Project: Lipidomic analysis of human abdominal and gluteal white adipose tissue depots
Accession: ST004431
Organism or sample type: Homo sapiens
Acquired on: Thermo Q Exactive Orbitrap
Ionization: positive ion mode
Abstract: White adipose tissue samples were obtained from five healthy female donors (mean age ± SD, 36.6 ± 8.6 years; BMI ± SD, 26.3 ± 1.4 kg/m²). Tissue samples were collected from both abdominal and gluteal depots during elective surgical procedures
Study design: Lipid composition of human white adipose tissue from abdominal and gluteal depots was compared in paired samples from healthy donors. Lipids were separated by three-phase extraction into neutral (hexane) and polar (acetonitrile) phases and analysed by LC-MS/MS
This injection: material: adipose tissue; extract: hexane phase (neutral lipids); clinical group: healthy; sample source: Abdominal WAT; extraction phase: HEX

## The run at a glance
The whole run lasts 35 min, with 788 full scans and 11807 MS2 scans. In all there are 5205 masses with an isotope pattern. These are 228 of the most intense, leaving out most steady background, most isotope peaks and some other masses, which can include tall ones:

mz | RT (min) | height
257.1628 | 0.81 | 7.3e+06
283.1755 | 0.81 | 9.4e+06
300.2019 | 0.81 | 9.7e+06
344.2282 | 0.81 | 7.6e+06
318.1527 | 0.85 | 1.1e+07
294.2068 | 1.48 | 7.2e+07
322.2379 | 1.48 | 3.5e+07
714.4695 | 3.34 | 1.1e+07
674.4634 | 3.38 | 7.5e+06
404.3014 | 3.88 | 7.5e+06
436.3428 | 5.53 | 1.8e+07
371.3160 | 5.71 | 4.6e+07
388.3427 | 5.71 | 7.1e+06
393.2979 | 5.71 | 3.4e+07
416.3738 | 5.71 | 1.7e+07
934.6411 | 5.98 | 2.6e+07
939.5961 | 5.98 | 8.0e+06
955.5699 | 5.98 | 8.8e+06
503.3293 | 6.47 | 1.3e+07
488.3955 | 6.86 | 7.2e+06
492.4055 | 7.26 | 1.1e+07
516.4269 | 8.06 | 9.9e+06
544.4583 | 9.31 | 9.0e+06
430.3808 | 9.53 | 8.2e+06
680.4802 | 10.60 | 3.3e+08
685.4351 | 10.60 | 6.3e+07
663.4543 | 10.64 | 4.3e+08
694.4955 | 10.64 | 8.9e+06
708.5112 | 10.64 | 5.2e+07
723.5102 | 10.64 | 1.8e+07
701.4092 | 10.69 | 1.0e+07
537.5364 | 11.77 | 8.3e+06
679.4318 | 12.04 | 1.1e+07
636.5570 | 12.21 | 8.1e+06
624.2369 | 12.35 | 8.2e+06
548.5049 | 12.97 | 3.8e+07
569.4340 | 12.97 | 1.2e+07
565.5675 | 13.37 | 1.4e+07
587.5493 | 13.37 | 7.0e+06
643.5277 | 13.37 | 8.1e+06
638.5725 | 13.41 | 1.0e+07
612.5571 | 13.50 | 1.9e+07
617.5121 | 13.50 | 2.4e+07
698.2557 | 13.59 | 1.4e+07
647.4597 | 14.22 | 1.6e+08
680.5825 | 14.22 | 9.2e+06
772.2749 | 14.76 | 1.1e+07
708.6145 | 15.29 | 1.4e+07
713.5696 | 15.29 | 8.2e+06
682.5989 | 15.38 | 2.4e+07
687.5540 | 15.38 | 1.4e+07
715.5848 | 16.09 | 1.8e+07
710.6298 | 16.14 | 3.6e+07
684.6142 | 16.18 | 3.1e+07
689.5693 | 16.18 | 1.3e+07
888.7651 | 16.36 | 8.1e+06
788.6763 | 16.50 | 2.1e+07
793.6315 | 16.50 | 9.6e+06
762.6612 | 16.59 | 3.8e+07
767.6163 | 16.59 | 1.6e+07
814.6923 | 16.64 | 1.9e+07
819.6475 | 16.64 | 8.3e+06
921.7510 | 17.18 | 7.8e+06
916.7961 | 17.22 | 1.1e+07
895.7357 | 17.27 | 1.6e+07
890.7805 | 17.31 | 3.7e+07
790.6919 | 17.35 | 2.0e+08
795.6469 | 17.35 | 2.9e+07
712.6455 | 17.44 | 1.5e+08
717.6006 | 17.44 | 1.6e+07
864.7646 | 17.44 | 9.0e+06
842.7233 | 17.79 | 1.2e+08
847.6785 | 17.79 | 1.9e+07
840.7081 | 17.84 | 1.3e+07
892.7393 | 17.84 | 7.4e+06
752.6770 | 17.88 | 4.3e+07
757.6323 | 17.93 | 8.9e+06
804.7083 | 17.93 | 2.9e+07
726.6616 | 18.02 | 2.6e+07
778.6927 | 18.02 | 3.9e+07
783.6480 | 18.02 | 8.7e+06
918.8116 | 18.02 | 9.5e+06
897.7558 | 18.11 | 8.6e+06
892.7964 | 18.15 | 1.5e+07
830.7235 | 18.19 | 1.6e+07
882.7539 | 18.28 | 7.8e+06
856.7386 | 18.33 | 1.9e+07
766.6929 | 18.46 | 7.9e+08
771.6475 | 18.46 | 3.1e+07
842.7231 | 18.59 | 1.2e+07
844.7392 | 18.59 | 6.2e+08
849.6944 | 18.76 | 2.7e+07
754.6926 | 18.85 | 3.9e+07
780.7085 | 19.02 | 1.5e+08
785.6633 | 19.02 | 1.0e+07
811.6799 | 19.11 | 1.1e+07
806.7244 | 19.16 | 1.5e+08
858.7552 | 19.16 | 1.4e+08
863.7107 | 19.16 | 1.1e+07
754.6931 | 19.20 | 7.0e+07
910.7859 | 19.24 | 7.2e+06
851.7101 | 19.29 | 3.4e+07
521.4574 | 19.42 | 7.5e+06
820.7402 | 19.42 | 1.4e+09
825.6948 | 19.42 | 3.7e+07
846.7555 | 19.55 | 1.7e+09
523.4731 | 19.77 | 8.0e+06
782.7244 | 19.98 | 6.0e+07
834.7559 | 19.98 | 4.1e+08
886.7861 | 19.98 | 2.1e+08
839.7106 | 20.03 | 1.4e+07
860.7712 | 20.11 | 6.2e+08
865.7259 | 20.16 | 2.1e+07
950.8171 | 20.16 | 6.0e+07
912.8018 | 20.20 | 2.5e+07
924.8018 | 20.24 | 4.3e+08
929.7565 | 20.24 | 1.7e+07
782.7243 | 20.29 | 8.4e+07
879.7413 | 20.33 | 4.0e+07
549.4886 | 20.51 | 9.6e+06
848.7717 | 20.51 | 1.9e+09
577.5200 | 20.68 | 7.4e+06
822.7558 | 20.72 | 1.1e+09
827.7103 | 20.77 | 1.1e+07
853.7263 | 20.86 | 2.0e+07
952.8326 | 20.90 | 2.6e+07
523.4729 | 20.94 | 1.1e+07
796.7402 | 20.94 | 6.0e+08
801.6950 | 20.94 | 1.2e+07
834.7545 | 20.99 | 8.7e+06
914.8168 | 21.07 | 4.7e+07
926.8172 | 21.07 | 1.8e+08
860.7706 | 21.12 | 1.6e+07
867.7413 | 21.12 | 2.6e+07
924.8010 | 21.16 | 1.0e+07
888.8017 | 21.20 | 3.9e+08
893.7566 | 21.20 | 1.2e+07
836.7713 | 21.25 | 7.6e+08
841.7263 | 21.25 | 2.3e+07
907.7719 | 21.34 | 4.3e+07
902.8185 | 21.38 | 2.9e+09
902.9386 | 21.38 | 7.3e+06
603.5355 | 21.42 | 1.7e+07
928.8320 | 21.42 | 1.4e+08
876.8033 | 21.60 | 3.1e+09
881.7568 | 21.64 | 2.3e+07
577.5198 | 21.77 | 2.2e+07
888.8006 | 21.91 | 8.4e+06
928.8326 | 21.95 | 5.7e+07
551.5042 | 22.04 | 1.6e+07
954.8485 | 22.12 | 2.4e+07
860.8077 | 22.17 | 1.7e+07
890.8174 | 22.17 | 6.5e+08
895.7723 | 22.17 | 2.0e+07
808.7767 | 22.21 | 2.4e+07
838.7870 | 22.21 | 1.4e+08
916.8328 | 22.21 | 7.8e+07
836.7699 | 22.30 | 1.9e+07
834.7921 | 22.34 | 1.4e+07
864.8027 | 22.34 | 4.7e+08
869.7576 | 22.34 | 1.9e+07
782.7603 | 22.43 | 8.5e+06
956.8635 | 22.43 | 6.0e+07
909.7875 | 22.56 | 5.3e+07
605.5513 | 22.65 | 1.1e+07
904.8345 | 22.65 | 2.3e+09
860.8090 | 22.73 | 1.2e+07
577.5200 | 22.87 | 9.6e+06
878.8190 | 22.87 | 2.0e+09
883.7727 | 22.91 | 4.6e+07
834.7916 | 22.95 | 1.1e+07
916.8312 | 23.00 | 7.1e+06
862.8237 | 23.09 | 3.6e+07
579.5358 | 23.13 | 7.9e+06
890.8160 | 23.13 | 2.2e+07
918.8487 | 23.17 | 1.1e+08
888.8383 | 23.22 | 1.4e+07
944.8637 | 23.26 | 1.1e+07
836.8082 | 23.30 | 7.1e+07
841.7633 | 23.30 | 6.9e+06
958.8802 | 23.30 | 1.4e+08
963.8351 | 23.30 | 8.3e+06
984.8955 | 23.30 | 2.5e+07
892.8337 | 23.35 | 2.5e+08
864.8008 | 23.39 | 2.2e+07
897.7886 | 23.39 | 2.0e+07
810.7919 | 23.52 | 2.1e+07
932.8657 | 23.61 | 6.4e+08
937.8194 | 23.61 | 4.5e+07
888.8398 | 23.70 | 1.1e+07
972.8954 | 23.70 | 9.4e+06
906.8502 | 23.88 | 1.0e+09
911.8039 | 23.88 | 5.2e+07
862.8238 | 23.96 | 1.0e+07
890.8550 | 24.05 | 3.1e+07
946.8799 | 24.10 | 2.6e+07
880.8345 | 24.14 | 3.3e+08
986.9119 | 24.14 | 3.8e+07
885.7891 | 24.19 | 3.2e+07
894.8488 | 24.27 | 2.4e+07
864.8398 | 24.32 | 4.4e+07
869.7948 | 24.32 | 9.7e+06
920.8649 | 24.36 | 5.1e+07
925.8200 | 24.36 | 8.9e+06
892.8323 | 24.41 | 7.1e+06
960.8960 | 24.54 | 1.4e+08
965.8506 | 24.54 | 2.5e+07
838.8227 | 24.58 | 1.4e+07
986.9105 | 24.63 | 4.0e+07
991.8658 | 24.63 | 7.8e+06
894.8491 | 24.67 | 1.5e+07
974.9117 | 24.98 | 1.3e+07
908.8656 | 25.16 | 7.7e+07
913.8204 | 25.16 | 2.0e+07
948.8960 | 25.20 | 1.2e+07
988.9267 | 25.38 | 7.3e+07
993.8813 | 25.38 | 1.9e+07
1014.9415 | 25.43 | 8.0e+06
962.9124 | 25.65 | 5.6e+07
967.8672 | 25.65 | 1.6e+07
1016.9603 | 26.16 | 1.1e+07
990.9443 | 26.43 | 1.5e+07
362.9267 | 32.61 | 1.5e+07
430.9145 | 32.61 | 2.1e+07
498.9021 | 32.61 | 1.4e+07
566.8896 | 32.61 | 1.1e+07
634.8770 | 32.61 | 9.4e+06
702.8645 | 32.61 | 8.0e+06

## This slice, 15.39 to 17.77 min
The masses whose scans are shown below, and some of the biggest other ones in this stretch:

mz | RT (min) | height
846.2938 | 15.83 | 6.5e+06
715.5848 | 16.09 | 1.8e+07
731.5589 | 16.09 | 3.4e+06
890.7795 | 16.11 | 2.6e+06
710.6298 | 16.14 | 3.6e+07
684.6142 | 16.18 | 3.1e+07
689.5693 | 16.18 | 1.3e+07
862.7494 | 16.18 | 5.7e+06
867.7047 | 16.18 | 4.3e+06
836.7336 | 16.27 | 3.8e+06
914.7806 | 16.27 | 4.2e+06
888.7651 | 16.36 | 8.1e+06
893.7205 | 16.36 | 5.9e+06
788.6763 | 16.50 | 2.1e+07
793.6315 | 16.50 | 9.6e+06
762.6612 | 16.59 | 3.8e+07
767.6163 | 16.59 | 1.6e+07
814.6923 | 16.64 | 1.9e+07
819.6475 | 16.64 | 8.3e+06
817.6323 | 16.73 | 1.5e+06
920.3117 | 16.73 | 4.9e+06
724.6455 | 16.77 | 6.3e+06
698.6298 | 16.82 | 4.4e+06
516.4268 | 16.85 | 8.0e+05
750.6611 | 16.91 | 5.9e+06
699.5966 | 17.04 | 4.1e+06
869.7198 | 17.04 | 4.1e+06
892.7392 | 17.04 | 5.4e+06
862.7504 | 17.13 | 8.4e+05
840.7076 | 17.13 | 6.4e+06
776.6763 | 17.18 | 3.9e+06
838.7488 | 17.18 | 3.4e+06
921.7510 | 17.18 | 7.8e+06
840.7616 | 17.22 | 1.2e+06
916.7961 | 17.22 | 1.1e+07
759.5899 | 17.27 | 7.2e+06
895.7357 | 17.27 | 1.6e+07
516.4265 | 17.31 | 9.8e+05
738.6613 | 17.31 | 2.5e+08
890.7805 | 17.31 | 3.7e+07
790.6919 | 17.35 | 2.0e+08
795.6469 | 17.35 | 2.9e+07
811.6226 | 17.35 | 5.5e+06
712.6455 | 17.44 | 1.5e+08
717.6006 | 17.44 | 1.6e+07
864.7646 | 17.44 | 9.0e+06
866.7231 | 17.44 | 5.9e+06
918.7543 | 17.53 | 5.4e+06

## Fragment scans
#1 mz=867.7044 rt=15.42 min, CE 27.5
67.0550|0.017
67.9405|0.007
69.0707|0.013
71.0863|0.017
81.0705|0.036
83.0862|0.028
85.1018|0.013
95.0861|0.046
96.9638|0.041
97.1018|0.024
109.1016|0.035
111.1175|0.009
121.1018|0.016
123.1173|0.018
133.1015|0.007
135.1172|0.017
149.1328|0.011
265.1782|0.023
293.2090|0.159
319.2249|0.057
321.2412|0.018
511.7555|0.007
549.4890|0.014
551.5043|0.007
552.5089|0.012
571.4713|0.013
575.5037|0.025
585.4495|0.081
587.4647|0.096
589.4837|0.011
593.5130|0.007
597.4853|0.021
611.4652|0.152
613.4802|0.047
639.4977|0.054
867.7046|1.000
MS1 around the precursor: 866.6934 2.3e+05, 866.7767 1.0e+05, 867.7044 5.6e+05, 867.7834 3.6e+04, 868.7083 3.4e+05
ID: Tentative composition C53H96NaO7+.
Annotated peaks: 867.7046: C53H96NaO7+ (precursor); 639.4977: C39H68NaO5+; 611.4652: C37H64NaO5+; 593.5130: C35H70NaO5+; 585.4495: C35H62NaO5+; 575.5037: C35H68NaO4+; 571.4713: C35H64NaO4+; 321.2412: C18H34NaO3+; 319.2249: C18H32NaO3+; 293.2090: C16H30NaO3+; 265.1782: C14H26NaO3+; 149.1328: C11H17+; 133.1015: C10H13+; 111.1175: C8H15+; 109.1016: C8H13+; 97.1018: C7H13+; 95.0861: C7H11+; 85.1018: C6H13+; 83.0862: C6H11+; 81.0705: C6H9+; 71.0863: C5H11+; 69.0707: C5H9+; 67.0550: C5H7+

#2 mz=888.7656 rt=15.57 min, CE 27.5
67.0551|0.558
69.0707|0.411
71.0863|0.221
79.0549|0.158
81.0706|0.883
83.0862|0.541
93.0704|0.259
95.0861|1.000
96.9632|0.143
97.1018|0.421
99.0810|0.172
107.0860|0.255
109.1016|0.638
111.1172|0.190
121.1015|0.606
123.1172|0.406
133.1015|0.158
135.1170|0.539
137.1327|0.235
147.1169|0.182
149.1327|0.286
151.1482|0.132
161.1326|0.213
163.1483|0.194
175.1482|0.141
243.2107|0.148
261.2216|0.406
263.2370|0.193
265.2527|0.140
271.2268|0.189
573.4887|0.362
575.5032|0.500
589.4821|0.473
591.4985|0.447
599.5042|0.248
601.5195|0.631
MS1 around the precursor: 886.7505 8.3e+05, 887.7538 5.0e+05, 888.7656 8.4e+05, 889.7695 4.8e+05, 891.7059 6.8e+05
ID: Tentative composition C55H102NO7+.
Annotated peaks: 599.5042: C39H67O4+; 573.4887: C37H65O4+; 261.2216: C18H29O+; 175.1482: C13H19+; 163.1483: C12H19+; 161.1326: C12H17+; 151.1482: C11H19+; 149.1327: C11H17+; 147.1169: C11H15+; 137.1327: C10H17+; 133.1015: C10H13+; 111.1172: C8H15+; 109.1016: C8H13+; 107.0860: C8H11+; 99.0810: C6H11O+; 97.1018: C7H13+; 95.0861: C7H11+; 93.0704: C7H9+; 83.0862: C6H11+; 81.0706: C6H9+; 79.0549: C6H7+; 71.0863: C5H11+; 69.0707: C5H9+; 67.0551: C5H7+

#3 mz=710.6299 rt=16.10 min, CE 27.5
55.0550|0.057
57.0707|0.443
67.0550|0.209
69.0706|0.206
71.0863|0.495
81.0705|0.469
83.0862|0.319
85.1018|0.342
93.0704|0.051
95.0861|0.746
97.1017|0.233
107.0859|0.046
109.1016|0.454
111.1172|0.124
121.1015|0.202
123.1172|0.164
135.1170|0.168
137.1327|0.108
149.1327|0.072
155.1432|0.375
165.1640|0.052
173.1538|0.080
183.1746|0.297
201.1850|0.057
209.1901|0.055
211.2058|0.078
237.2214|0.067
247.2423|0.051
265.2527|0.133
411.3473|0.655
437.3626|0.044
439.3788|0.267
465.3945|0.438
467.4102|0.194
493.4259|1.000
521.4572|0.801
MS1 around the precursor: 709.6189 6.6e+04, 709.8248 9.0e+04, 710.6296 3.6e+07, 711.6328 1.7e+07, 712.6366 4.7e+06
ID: Level 3: TG 40:1 | C43H80O6 | [M+NH4]+.
Annotated peaks: 521.4572: C33H61O4+ (loss of C10H23NO2); 493.4259: C31H57O4+; 467.4102: C29H55O4+; 465.3945: C29H53O4+; 439.3788: C27H51O4+; 411.3473: C25H47O4+; 247.2423: C18H31+; 237.2214: C16H29O+; 211.2058: C14H27O+; 209.1901: C14H25O+; 201.1850: C12H25O2+; 183.1746: C12H23O+; 173.1538: C10H21O2+; 165.1640: C12H21+; 155.1432: C10H19O+; 149.1327: C11H17+; 137.1327: C10H17+; 111.1172: C8H15+; 109.1016: C8H13+; 107.0859: C8H11+; 97.1017: C7H13+; 95.0861: C7H11+; 93.0704: C7H9+; 85.1018: C6H13+; 83.0862: C6H11+; 81.0705: C6H9+; 71.0863: C5H11+; 69.0706: C5H9+; 67.0550: C5H7+; 57.0707: C4H9+; 55.0550: C4H7+

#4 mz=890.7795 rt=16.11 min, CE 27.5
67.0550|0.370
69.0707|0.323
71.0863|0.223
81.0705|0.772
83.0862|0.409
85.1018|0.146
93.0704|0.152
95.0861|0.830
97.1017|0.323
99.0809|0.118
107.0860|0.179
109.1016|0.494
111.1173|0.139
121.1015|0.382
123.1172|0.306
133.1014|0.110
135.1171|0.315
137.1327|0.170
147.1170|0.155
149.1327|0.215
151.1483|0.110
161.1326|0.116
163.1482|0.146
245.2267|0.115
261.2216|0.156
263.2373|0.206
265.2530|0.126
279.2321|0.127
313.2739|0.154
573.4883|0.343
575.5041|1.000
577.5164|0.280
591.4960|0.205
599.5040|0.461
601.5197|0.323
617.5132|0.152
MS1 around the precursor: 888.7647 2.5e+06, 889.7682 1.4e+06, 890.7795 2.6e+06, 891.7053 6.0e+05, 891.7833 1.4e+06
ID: C55H104NO7+; most likely C55H100O7 as [M+NH4]+. No structure assigned. Class: Glycerolipids.
Annotated peaks: 601.5197: C39H69O4+; 575.5041: C37H67O4+; 573.4883: C37H65O4+; 279.2321: C18H31O2+; 265.2530: C18H33O+; 263.2373: C18H31O+; 261.2216: C18H29O+; 245.2267: C18H29+; 163.1482: C12H19+; 161.1326: C12H17+; 151.1483: C11H19+; 149.1327: C11H17+; 147.1170: C11H15+; 137.1327: C10H17+; 133.1014: C10H13+; 111.1173: C8H15+; 109.1016: C8H13+; 107.0860: C8H11+; 99.0809: C6H11O+; 97.1017: C7H13+; 95.0861: C7H11+; 93.0704: C7H9+; 85.1018: C6H13+; 83.0862: C6H11+; 81.0705: C6H9+; 71.0863: C5H11+; 69.0707: C5H9+; 67.0550: C5H7+

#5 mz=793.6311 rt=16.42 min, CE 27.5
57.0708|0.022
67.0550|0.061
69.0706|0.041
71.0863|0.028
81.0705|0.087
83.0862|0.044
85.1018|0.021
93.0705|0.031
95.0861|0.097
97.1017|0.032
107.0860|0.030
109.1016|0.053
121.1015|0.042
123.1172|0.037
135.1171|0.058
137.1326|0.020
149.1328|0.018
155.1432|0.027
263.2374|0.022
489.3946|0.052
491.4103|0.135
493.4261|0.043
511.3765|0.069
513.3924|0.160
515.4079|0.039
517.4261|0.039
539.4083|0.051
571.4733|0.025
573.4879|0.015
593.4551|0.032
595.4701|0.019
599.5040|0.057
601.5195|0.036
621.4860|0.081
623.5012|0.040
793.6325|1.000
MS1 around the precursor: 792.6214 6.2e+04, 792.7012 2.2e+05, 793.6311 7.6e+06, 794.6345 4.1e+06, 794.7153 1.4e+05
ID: Tentative composition C49H86NaO6+.
Annotated peaks: 793.6325: C49H86NaO6+ (precursor); 621.4860: C39H66NaO4+ (loss of C10H20O2); 601.5195: C37H70NaO4+ (loss of C12H16O2); 593.4551: C37H62NaO4+; 573.4879: C35H66NaO4+; 539.4083: C33H56NaO4+; 515.4079: C31H56NaO4+; 513.3924: C31H54NaO4+; 511.3765: C31H52NaO4+; 263.2374: C18H31O+; 155.1432: C10H19O+; 149.1328: C11H17+; 137.1326: C10H17+; 109.1016: C8H13+; 107.0860: C8H11+; 97.1017: C7H13+; 95.0861: C7H11+; 93.0705: C7H9+; 85.1018: C6H13+; 83.0862: C6H11+; 81.0705: C6H9+; 71.0863: C5H11+; 69.0706: C5H9+; 67.0550: C5H7+; 57.0708: C4H9+

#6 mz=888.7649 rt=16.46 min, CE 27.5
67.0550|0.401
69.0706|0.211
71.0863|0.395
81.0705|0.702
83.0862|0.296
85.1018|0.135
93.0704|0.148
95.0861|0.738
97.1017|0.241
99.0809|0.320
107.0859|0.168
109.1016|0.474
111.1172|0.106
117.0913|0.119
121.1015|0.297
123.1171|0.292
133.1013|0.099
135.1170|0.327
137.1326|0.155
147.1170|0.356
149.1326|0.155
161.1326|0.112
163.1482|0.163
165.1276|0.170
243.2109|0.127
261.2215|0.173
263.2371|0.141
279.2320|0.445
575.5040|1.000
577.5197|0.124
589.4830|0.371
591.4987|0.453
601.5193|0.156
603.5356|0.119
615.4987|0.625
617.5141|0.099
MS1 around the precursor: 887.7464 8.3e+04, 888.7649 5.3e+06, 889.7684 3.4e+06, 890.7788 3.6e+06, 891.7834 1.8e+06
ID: Tentative composition C55H102NO7+.
Annotated peaks: 603.5356: C39H71O4+; 577.5197: C37H69O4+; 575.5040: C37H67O4+; 243.2109: C18H27+; 165.1276: C11H17O+; 163.1482: C12H19+; 161.1326: C12H17+; 149.1326: C11H17+; 147.1170: C11H15+; 137.1326: C10H17+; 133.1013: C10H13+; 117.0913: C6H13O2+; 111.1172: C8H15+; 109.1016: C8H13+; 107.0859: C8H11+; 99.0809: C6H11O+; 97.1017: C7H13+; 95.0861: C7H11+; 93.0704: C7H9+; 85.1018: C6H13+; 83.0862: C6H11+; 81.0705: C6H9+; 71.0863: C5H11+; 69.0706: C5H9+; 67.0550: C5H7+

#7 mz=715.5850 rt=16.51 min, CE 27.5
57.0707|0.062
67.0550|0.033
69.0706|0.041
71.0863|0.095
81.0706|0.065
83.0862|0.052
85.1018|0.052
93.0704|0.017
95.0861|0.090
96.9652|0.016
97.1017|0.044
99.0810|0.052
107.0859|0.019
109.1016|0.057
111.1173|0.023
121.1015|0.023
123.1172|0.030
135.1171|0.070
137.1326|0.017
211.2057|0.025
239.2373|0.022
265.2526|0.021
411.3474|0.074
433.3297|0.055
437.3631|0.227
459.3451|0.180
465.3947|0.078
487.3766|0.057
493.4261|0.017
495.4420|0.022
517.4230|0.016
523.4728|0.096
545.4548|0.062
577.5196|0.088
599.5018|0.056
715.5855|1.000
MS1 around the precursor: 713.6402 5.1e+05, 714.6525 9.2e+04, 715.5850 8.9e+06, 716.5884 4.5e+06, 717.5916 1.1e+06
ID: This mass peaks at the same time as that of scan 3, and the two masses fit one molecule, C43H80O6, as [M+NH4]+ there and [M+Na]+ here. The ion is then C43H80NaO6+.
Annotated peaks: 715.5855: C43H80NaO6+ (precursor); 599.5018: C37H68NaO4+ (loss of C6H12O2); 545.4548: C33H62NaO4+ (loss of C10H18O2); 487.3766: C29H52NaO4+; 459.3451: C27H48NaO4+; 433.3297: C25H46NaO4+; 239.2373: C16H31O+; 211.2057: C14H27O+; 137.1326: C10H17+; 111.1173: C8H15+; 109.1016: C8H13+; 107.0859: C8H11+; 99.0810: C6H11O+; 97.1017: C7H13+; 95.0861: C7H11+; 93.0704: C7H9+; 85.1018: C6H13+; 83.0862: C6H11+; 81.0706: C6H9+; 71.0863: C5H11+; 69.0706: C5H9+; 67.0550: C5H7+; 57.0707: C4H9+

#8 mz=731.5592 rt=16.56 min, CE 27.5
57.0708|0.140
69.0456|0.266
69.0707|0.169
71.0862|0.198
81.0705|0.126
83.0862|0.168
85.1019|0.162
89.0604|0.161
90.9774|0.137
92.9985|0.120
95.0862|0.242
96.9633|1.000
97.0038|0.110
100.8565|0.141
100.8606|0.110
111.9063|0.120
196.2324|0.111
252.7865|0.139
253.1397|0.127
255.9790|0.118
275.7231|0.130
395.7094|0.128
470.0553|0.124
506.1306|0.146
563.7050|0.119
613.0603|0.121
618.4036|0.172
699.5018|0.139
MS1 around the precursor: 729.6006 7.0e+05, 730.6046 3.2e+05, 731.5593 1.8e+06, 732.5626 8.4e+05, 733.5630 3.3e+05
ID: This mass peaks at the same time as that of scan 3, and together they fit one molecule, C43H80O6, as [M+NH4]+ there and [M+K]+ here. From this scan alone: Tentative composition C41H80O8P+. This scan alone may not settle the call.

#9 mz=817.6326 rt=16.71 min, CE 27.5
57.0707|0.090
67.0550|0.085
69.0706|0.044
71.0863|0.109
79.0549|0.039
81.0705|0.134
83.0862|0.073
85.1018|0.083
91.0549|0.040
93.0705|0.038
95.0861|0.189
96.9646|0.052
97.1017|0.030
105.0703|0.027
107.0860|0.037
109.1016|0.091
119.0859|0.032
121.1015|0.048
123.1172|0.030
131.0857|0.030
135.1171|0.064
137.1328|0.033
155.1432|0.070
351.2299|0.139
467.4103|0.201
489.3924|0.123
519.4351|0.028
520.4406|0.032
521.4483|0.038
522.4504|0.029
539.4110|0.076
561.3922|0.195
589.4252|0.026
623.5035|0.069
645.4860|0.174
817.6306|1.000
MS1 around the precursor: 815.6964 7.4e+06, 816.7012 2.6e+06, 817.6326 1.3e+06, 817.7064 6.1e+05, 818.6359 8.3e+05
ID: By mass alone: 137.1328 C10H17+, 131.0857 C10H11+, 119.0859 C9H11+, 109.1016 C8H13+, 107.0860 C8H11+, 105.0703 C8H9+, 97.1017 C7H13+, 95.0861 C7H11+, 93.0705 C7H9+, 91.0549 C7H7+, 85.1018 C6H13+, 83.0862 C6H11+, 81.0705 C6H9+, 79.0549 C6H7+, 71.0863 C5H11+, 69.0706 C5H9+, 67.0550 C5H7+, 57.0707 C4H9+. Formula: undetermined. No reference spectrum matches.

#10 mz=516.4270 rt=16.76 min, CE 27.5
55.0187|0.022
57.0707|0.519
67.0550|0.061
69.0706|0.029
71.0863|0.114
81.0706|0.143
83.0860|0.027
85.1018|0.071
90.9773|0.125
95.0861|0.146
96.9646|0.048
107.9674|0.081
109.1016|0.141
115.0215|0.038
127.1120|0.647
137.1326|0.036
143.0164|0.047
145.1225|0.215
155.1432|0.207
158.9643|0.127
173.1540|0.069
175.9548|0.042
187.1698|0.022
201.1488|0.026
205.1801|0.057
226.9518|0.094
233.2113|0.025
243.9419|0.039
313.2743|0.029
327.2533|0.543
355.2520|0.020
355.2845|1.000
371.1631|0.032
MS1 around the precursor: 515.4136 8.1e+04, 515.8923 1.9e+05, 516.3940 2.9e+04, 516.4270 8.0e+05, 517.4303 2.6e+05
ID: Ion formula C29H58NO6+; adduct and structure open. Class: Glycerolipids.
Annotated peaks: 327.2533: C19H35O4+ (loss of C10H23NO2); 205.1801: C11H25O3+; 173.1540: C10H21O2+; 155.1432: C10H19O+; 145.1225: C8H17O2+; 127.1120: C8H15O+; 109.1016: C8H13+; 95.0861: C7H11+; 85.1018: C6H13+; 81.0706: C6H9+; 71.0863: C5H11+; 67.0550: C5H7+; 57.0707: C4H9+

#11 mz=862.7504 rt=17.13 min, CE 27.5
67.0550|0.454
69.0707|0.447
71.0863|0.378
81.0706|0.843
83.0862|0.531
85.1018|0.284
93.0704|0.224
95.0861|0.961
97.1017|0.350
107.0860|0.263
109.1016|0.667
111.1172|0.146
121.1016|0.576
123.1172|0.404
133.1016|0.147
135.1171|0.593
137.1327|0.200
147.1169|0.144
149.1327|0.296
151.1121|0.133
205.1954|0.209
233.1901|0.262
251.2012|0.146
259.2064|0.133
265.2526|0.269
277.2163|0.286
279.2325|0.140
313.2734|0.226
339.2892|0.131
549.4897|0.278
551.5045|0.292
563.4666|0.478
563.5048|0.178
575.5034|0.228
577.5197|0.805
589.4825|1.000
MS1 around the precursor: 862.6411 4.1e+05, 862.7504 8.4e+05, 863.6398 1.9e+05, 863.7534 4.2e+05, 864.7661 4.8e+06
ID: Tentative composition C53H100NO7+.
Annotated peaks: 577.5197: C37H69O4+; 563.5048: C36H67O4+; 551.5045: C35H67O4+; 549.4897: C35H65O4+; 279.2325: C18H31O2+; 259.2064: C18H27O+; 251.2012: C16H27O2+; 205.1954: C15H25+; 151.1121: C10H15O+; 149.1327: C11H17+; 147.1169: C11H15+; 137.1327: C10H17+; 133.1016: C10H13+; 111.1172: C8H15+; 109.1016: C8H13+; 107.0860: C8H11+; 97.1017: C7H13+; 95.0861: C7H11+; 93.0704: C7H9+; 85.1018: C6H13+; 83.0862: C6H11+; 81.0706: C6H9+; 71.0863: C5H11+; 69.0707: C5H9+; 67.0550: C5H7+

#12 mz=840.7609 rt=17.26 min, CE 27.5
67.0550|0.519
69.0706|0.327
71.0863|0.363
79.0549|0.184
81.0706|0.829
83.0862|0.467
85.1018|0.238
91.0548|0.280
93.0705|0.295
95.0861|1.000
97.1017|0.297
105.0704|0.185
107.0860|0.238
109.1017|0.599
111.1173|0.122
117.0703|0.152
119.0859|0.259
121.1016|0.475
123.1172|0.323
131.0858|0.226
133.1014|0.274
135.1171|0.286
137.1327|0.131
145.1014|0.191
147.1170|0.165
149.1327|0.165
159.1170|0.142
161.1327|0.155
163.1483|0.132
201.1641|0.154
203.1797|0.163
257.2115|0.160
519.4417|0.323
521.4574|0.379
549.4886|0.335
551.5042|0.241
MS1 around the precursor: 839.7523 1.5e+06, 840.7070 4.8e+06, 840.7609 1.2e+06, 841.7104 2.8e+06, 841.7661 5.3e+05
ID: By mass alone: 163.1483 C12H19+, 161.1327 C12H17+, 159.1170 C12H15+, 149.1327 C11H17+, 147.1170 C11H15+, 145.1014 C11H13+, 137.1327 C10H17+, 133.1014 C10H13+, 131.0858 C10H11+, 119.0859 C9H11+, 117.0703 C9H9+, 111.1173 C8H15+, 109.1017 C8H13+, 107.0860 C8H11+, 105.0704 C8H9+, 97.1017 C7H13+, 95.0861 C7H11+, 93.0705 C7H9+, 91.0548 C7H7+, 85.1018 C6H13+, 83.0862 C6H11+, 81.0706 C6H9+, 79.0549 C6H7+, 71.0863 C5H11+, 69.0706 C5H9+, 67.0550 C5H7+. Formula: undetermined. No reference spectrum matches. The spectrum may be mixed.

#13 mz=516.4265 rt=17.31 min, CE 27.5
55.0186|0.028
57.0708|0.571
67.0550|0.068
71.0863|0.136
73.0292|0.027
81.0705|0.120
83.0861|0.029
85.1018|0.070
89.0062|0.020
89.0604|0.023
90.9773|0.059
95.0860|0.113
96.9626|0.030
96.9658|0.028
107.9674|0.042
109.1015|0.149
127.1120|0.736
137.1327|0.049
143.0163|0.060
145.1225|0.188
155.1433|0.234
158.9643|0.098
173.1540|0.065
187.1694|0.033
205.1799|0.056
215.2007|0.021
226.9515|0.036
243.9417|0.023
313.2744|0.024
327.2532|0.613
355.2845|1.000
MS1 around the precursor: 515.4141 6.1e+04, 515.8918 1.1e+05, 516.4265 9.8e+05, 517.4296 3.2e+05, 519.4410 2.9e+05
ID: Ion formula C29H58NO6+; adduct and structure open. Class: Glycerolipids.
Annotated peaks: 205.1799: C11H25O3+; 173.1540: C10H21O2+; 155.1433: C10H19O+; 145.1225: C8H17O2+; 137.1327: C10H17+; 127.1120: C8H15O+; 109.1015: C8H13+; 95.0860: C7H11+; 85.1018: C6H13+; 81.0705: C6H9+; 71.0863: C5H11+; 67.0550: C5H7+; 57.0708: C4H9+

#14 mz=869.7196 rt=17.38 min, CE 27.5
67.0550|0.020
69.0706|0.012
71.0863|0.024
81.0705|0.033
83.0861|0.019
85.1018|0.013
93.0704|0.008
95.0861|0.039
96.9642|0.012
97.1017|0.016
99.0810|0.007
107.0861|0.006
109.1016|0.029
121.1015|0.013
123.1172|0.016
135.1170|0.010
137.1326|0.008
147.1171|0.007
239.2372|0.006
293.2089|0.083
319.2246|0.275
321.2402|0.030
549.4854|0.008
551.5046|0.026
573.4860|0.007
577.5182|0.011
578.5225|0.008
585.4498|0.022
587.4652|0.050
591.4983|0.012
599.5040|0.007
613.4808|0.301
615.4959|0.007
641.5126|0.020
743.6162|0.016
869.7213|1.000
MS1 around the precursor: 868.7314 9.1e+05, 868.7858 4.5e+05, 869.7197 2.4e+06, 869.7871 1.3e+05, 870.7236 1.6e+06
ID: Tentative composition C53H98NaO7+.
Annotated peaks: 869.7213: C53H98NaO7+ (precursor); 641.5126: C39H70NaO5+; 613.4808: C37H66NaO5+; 587.4652: C35H64NaO5+; 585.4498: C35H62NaO5+; 319.2246: C18H32NaO3+; 109.1016: C8H13+; 97.1017: C7H13+; 95.0861: C7H11+; 85.1018: C6H13+; 83.0861: C6H11+; 81.0705: C6H9+; 71.0863: C5H11+; 69.0706: C5H9+; 67.0550: C5H7+

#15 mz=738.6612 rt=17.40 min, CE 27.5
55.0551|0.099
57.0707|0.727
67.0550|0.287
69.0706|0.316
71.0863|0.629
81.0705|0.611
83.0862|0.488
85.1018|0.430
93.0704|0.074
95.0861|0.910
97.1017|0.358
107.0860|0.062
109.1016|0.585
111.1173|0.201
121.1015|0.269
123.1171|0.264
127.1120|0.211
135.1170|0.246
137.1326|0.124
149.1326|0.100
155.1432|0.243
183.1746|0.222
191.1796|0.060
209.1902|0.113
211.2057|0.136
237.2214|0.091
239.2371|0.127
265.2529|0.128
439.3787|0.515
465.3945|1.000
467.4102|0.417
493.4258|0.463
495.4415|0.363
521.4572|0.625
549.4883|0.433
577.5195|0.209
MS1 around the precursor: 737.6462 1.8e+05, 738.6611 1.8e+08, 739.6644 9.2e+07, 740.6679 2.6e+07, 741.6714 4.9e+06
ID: Level 3: TG 42:1 | C45H84O6 | [M+NH4]+. Only the total of carbons and double bonds is known.
Annotated peaks: 577.5195: C37H69O4+ (loss of C8H19NO2); 549.4883: C35H65O4+ (loss of C10H23NO2); 521.4572: C33H61O4+; 495.4415: C31H59O4+; 493.4258: C31H57O4+; 467.4102: C29H55O4+; 465.3945: C29H53O4+; 439.3787: C27H51O4+; 265.2529: C18H33O+; 239.2371: C16H31O+; 237.2214: C16H29O+; 211.2057: C14H27O+; 209.1902: C14H25O+; 191.1796: C14H23+; 183.1746: C12H23O+; 155.1432: C10H19O+; 149.1326: C11H17+; 137.1326: C10H17+; 127.1120: C8H15O+; 111.1173: C8H15+; 109.1016: C8H13+; 107.0860: C8H11+; 97.1017: C7H13+; 95.0861: C7H11+; 93.0704: C7H9+; 85.1018: C6H13+; 83.0862: C6H11+; 81.0705: C6H9+; 71.0863: C5H11+; 69.0706: C5H9+; 67.0550: C5H7+; 57.0707: C4H9+; 55.0551: C4H7+

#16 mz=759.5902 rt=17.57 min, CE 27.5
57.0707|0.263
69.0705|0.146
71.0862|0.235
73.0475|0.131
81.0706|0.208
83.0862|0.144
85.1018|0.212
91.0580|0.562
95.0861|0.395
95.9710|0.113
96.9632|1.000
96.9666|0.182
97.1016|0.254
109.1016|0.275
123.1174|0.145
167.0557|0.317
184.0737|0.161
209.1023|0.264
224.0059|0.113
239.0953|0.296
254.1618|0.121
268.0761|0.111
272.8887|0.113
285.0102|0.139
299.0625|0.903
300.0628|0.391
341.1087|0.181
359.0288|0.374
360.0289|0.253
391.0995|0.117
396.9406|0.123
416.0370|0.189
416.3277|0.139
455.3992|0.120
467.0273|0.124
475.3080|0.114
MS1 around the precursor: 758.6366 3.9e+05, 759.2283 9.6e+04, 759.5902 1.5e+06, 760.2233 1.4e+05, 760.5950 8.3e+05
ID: Appears at about the same time as scan 15, and the two masses fit one molecule, C45H84O6, as [M+NH4]+ there and [M+K]+ here. The ion is then C45H84KO6+.

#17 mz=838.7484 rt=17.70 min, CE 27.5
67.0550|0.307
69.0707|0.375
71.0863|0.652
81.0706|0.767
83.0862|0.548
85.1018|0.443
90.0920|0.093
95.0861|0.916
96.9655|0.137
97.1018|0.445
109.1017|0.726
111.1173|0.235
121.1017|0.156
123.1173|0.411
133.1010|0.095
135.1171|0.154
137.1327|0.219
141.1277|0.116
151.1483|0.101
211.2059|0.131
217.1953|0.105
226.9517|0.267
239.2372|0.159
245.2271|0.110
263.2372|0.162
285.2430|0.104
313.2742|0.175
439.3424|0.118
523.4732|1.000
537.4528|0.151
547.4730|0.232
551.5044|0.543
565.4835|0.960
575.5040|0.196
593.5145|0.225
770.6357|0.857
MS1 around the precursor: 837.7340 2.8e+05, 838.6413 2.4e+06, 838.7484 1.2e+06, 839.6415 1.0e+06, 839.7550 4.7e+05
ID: Tentative composition C51H100NO7+. The spectrum may be mixed.
Annotated peaks: 593.5145: C37H69O5+; 565.4835: C35H65O5+; 551.5044: C35H67O4+; 537.4528: C33H61O5+; 523.4732: C33H63O4+; 439.3424: C26H47O5+; 313.2742: C19H37O3+; 285.2430: C17H33O3+; 245.2271: C18H29+; 239.2372: C16H31O+; 217.1953: C16H25+; 211.2059: C14H27O+; 151.1483: C11H19+; 141.1277: C9H17O+; 137.1327: C10H17+; 133.1010: C10H13+; 111.1173: C8H15+; 109.1017: C8H13+; 97.1018: C7H13+; 95.0861: C7H11+; 85.1018: C6H13+; 83.0862: C6H11+; 81.0706: C6H9+; 71.0863: C5H11+; 69.0707: C5H9+; 67.0550: C5H7+

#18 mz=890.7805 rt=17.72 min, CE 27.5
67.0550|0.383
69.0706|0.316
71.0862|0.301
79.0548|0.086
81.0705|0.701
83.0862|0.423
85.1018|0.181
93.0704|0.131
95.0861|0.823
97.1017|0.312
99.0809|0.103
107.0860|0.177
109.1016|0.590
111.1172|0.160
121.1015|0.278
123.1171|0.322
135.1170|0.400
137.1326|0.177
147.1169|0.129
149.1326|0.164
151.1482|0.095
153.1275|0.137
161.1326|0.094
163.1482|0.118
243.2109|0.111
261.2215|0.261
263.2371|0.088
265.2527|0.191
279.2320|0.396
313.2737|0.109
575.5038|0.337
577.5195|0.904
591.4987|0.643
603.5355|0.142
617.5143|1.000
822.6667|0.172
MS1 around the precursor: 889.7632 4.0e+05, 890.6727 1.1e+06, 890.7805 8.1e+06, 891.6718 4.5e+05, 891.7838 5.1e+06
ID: Ion formula C55H104NO7+; adduct and structure open. Class: Glycerolipids.
Annotated peaks: 603.5355: C39H71O4+; 577.5195: C37H69O4+; 243.2109: C18H27+; 163.1482: C12H19+; 161.1326: C12H17+; 153.1275: C10H17O+; 151.1482: C11H19+; 149.1326: C11H17+; 147.1169: C11H15+; 137.1326: C10H17+; 111.1172: C8H15+; 109.1016: C8H13+; 107.0860: C8H11+; 99.0809: C6H11O+; 97.1017: C7H13+; 95.0861: C7H11+; 93.0704: C7H9+; 85.1018: C6H13+; 83.0862: C6H11+; 81.0705: C6H9+; 79.0548: C6H7+; 71.0862: C5H11+; 69.0706: C5H9+; 67.0550: C5H7+

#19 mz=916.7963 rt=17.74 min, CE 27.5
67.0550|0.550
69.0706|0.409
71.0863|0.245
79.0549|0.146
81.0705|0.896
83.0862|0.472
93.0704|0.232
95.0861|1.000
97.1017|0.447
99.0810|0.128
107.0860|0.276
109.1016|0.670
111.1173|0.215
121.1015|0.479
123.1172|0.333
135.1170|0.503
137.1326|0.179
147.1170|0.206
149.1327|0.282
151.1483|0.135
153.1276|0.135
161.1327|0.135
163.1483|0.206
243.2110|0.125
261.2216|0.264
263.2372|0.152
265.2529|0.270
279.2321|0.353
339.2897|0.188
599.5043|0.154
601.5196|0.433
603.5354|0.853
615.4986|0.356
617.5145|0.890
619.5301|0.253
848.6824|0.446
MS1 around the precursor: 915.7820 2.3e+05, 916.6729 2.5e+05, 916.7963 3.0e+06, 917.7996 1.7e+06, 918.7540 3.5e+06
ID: Tentative composition C57H106NO7+.
Annotated peaks: 603.5354: C39H71O4+; 601.5196: C39H69O4+; 599.5043: C39H67O4+; 339.2897: C21H39O3+; 279.2321: C18H31O2+; 265.2529: C18H33O+; 263.2372: C18H31O+; 261.2216: C18H29O+; 243.2110: C18H27+; 163.1483: C12H19+; 161.1327: C12H17+; 153.1276: C10H17O+; 151.1483: C11H19+; 149.1327: C11H17+; 147.1170: C11H15+; 137.1326: C10H17+; 111.1173: C8H15+; 109.1016: C8H13+; 107.0860: C8H11+; 99.0810: C6H11O+; 97.1017: C7H13+; 95.0861: C7H11+; 93.0704: C7H9+; 83.0862: C6H11+; 81.0705: C6H9+; 79.0549: C6H7+; 71.0863: C5H11+; 69.0706: C5H9+; 67.0550: C5H7+

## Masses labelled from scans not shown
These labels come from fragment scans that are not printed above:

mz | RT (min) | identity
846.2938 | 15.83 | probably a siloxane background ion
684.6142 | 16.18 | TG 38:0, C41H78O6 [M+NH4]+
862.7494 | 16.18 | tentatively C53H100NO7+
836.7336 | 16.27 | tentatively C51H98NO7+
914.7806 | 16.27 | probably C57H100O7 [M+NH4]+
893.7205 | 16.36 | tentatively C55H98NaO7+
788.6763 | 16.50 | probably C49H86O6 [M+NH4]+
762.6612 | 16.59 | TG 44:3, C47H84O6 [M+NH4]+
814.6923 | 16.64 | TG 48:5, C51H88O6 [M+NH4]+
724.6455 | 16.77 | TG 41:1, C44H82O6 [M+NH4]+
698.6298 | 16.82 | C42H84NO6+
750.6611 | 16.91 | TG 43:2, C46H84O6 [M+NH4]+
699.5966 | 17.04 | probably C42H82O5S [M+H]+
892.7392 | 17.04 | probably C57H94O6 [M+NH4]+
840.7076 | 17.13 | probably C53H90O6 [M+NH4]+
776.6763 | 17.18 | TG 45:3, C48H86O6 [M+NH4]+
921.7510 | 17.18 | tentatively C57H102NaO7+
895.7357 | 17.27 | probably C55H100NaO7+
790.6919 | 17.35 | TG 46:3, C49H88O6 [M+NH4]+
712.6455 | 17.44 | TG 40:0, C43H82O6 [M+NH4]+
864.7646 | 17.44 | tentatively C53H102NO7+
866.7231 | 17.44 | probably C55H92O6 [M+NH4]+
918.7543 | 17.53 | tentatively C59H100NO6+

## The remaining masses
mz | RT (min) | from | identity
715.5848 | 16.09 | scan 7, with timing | probably [M+Na]+ of the molecule that gives 710.6298 (TG 40:1)
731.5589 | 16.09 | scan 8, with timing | tentatively C41H80O8P+, though it may just be [M+K]+ of the molecule that gives 710.6298 (TG 40:1)
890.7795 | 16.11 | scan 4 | probably C55H100O7 [M+NH4]+
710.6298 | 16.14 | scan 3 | TG 40:1, C43H80O6 [M+NH4]+
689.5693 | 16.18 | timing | probably [M+Na]+ of the molecule that gives 684.6142 (TG 38:0)
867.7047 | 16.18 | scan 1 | tentatively C53H96NaO7+
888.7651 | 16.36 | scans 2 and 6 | tentatively C55H102NO7+
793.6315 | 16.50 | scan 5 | tentatively C49H86NaO6+
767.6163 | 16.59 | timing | probably [M+Na]+ of the molecule that gives 762.6612 (TG 44:3)
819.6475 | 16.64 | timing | probably [M+Na]+ of the molecule that gives 814.6923 (TG 48:5)
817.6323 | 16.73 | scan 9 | unknown
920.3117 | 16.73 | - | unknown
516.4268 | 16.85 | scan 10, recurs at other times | C29H58NO6+ (perhaps background, or a peak's tail)
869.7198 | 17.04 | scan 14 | tentatively C53H98NaO7+
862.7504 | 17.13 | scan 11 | tentatively C53H100NO7+
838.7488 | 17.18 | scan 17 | tentatively C51H100NO7+ (the spectrum may be mixed)
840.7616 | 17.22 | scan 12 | unknown
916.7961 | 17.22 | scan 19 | tentatively C57H106NO7+
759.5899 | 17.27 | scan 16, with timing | probably [M+K]+ of the molecule that gives 738.6613 (TG 42:1)
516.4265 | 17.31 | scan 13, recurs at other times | C29H58NO6+ (perhaps background, or a peak's tail)
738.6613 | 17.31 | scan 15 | TG 42:1, C45H84O6 [M+NH4]+
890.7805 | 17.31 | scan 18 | C55H104NO7+
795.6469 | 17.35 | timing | probably [M+Na]+ of the molecule that gives 790.6919 (TG 46:3)
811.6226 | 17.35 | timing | probably [M+K]+ of the molecule that gives 790.6919 (TG 46:3)
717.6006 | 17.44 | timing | probably [M+Na]+ of the molecule that gives 712.6455 (TG 40:0)

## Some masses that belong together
- At 16.14 min, 2 masses probably come from one molecule, TG 40:1 (C43H80O6): 710.6298 [M+NH4]+ and 715.5848 [M+Na]+.
- At 16.18 min, 2 masses probably come from one molecule, TG 38:0 (C41H78O6): 684.6142 [M+NH4]+ and 689.5693 [M+Na]+.
- At 16.59 min, 2 masses probably come from one molecule, TG 44:3 (C47H84O6): 762.6612 [M+NH4]+ and 767.6163 [M+Na]+.
- At 16.64 min, 2 masses probably come from one molecule, TG 48:5 (C51H88O6): 814.6923 [M+NH4]+ and 819.6475 [M+Na]+.
- At 17.31 min, 2 masses probably come from one molecule, TG 42:1 (C45H84O6): 738.6613 [M+NH4]+ and 759.5899 [M+K]+.
- At 17.35 min, 3 masses probably come from one molecule, TG 46:3 (C49H88O6): 790.6919 [M+NH4]+, 795.6469 [M+Na]+ and 811.6226 [M+K]+.
- At 17.44 min, 2 masses probably come from one molecule, TG 40:0 (C43H82O6): 712.6455 [M+NH4]+ and 717.6006 [M+Na]+.